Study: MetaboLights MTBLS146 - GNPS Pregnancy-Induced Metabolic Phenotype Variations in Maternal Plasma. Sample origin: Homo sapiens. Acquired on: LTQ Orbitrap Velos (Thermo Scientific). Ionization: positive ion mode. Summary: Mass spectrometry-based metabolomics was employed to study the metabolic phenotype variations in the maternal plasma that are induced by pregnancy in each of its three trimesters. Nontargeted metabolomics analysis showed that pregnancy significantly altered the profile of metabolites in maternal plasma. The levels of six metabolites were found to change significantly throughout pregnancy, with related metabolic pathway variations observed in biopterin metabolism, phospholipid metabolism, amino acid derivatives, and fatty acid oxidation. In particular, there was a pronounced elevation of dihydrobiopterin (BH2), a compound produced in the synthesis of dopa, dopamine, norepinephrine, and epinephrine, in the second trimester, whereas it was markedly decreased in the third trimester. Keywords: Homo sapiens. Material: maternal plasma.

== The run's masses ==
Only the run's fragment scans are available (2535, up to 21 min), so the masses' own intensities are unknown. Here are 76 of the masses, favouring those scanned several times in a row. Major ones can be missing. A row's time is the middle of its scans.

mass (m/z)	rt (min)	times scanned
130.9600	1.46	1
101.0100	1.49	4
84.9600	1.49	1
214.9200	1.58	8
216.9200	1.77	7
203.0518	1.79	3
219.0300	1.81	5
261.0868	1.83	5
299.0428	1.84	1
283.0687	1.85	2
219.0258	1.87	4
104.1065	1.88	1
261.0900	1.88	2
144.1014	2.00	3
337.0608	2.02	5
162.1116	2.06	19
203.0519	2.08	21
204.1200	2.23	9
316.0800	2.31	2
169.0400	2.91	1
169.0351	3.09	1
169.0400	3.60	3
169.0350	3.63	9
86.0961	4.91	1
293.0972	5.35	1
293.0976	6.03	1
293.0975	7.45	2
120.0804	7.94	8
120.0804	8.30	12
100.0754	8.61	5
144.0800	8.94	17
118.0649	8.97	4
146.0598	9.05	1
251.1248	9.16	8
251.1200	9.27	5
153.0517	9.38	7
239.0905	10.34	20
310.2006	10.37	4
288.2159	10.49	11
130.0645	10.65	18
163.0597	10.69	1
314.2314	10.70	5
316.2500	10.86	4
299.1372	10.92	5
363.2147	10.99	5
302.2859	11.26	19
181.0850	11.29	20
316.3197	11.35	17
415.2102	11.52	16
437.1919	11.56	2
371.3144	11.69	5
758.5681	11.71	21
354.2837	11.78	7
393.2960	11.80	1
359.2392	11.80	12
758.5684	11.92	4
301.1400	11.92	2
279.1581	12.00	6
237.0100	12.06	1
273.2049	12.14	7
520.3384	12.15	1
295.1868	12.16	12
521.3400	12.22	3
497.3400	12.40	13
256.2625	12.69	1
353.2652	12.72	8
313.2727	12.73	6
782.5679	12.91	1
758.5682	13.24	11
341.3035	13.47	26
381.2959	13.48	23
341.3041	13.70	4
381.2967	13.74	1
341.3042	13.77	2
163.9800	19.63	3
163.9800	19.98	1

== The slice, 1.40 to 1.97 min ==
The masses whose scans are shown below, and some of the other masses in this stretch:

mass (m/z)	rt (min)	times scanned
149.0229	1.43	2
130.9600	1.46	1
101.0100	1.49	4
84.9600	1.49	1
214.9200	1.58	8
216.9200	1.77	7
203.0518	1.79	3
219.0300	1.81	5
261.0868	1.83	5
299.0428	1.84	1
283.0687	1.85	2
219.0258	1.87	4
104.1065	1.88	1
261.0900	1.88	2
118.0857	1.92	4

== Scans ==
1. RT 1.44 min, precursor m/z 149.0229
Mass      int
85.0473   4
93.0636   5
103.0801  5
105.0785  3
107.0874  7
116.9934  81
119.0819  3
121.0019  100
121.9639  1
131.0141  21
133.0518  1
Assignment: Best ion formula, uncertain: C8H5O3+. A better scan would help confirm this. Much of the strong signal is not assigned to this ion.

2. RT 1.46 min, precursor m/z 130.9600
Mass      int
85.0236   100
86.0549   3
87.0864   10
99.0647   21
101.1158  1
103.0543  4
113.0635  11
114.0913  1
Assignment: Reads as inorganic or metal-containing ion. A better scan would help confirm this. Confidence 0.78.

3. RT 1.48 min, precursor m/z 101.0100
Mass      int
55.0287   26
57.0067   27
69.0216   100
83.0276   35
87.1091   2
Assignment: Reads as inorganic or metal-containing ion. A better scan would help confirm this. Confidence 0.69.

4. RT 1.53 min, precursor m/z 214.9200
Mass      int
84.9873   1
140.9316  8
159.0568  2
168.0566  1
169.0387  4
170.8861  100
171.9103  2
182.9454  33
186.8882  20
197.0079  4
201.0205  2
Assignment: Reads as inorganic or metal-containing ion. A better scan would help confirm this. Confidence 0.78.

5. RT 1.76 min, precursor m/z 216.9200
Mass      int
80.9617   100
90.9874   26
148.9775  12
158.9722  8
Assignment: Reads as inorganic or metal-containing ion. Confidence 0.80.

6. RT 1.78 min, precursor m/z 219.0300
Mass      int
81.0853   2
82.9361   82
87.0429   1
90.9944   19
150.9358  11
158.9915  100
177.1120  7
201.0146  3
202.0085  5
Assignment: Reads as inorganic or metal-containing ion. A better scan would help confirm this. Confidence 0.78.

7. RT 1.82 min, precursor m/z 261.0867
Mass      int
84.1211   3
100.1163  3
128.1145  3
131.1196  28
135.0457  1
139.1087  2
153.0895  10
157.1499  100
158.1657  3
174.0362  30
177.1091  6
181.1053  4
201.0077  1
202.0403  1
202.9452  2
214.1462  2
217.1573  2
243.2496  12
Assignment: The ion is C8H18N2NaO4S+. A better scan would help confirm this. Much of the strong signal is not assigned to this ion.

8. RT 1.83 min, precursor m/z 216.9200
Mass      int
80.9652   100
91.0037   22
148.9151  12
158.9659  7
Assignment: Reads as inorganic or metal-containing ion. A better scan would help confirm this. Confidence 0.78.

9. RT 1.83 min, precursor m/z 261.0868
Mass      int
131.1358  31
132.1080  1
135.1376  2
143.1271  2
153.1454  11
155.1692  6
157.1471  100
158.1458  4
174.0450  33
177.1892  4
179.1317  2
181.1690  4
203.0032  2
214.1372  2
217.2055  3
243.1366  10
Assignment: The ion is C8H18N2NaO4S+. A better scan would help confirm this. Much of the strong signal is not assigned to this ion.

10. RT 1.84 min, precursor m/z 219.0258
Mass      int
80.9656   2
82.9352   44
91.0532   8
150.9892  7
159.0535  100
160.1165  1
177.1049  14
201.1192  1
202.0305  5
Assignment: Reads as inorganic or metal-containing ion. A better scan would help confirm this. Confidence 0.78.

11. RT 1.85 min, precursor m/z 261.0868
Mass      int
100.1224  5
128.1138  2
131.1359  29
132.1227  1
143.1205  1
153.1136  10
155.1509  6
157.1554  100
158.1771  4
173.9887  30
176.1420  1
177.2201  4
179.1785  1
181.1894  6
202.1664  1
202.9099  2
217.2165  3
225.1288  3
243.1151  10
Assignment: The ion is C8H18N2NaO4S+. A better scan would help confirm this. Much of the strong signal is not assigned to this ion.

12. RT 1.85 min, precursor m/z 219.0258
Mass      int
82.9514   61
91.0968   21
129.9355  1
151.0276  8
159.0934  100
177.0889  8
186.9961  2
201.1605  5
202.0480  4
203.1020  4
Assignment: Reads as inorganic or metal-containing ion. A better scan would help confirm this. Confidence 0.76.

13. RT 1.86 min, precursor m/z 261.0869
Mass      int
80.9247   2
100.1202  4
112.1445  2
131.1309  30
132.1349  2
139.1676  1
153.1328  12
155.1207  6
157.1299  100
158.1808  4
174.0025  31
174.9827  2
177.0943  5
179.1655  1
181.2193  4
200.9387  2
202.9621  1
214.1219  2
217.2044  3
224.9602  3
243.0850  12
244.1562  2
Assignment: The ion is C8H18N2NaO4S+. A better scan would help confirm this.

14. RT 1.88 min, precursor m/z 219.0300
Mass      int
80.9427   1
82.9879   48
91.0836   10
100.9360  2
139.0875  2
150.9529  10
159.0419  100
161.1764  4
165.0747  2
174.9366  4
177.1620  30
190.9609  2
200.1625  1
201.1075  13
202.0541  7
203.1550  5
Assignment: Reads as inorganic or metal-containing ion. A better scan would help confirm this. Confidence 0.78.

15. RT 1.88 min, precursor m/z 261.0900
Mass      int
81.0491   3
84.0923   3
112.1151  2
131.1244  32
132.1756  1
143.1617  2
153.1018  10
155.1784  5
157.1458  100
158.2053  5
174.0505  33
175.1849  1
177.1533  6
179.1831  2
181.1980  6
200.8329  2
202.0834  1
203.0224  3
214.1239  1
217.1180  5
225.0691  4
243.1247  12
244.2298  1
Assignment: Best ion formula, uncertain: C8H18N2NaO4S+. A better scan would help confirm this. Much of the strong signal is not assigned to this ion.

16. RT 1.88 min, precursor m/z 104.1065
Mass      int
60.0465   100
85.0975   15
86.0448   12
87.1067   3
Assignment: Best ion formula, uncertain: C5H14NO+. A better scan would help confirm this. Much of the strong signal is not assigned to this ion.

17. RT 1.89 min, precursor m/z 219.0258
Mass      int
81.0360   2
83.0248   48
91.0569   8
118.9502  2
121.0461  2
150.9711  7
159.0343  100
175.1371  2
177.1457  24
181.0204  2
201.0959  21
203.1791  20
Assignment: Reads as inorganic or metal-containing ion. A better scan would help confirm this. Confidence 0.77.

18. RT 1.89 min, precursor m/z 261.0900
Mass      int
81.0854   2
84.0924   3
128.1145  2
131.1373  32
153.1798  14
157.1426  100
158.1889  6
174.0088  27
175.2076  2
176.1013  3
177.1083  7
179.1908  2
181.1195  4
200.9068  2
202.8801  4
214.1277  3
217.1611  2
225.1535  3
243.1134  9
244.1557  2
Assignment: Best ion formula, uncertain: C8H18N2NaO4S+. A better scan would help confirm this. Much of the strong signal is not assigned to this ion.

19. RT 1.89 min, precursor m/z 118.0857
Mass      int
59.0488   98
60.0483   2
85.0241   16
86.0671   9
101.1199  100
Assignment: Best ion formula, uncertain: C5H12NO2+. Much of the strong signal is not assigned to this ion.

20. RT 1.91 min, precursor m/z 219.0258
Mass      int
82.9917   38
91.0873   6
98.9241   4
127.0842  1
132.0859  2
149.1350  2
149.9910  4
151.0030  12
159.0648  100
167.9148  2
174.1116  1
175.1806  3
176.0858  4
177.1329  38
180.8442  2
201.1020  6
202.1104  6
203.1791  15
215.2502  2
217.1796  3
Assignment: Reads as inorganic or metal-containing ion. A better scan would help confirm this. Confidence 0.77.

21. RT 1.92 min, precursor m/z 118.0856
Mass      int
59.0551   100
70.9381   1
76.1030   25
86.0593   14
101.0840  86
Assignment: Best ion formula, uncertain: C5H12NO2+. Much of the strong signal is not assigned to this ion.

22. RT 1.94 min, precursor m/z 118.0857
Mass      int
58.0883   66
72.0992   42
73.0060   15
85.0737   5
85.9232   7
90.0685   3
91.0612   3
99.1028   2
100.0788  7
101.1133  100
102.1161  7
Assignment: Best ion formula, uncertain: C5H12NO2+. Much of the strong signal is not assigned to this ion.

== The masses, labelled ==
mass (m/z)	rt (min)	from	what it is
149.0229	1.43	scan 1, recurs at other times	tentatively C8H5O3+ (the spectrum may be mixed) (perhaps background, or a peak's tail)
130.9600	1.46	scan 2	probably an inorganic or metal-containing ion
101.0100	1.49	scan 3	probably an inorganic or metal-containing ion
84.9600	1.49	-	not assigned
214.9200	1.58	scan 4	probably an inorganic or metal-containing ion
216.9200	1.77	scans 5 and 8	probably an inorganic or metal-containing ion
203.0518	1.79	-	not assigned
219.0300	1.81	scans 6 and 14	probably an inorganic or metal-containing ion
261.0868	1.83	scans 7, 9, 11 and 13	probably C8H18N2NaO4S+ (the spectrum may be mixed)
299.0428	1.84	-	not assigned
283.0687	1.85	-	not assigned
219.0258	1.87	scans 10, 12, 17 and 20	probably an inorganic or metal-containing ion
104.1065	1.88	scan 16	tentatively C5H14NO+ (the spectrum may be mixed)
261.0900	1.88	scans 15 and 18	tentatively C8H18N2NaO4S+ (the spectrum may be mixed)
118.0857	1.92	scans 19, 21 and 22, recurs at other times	tentatively C5H12NO2+ (the spectrum may be mixed) (perhaps background, or a peak's tail)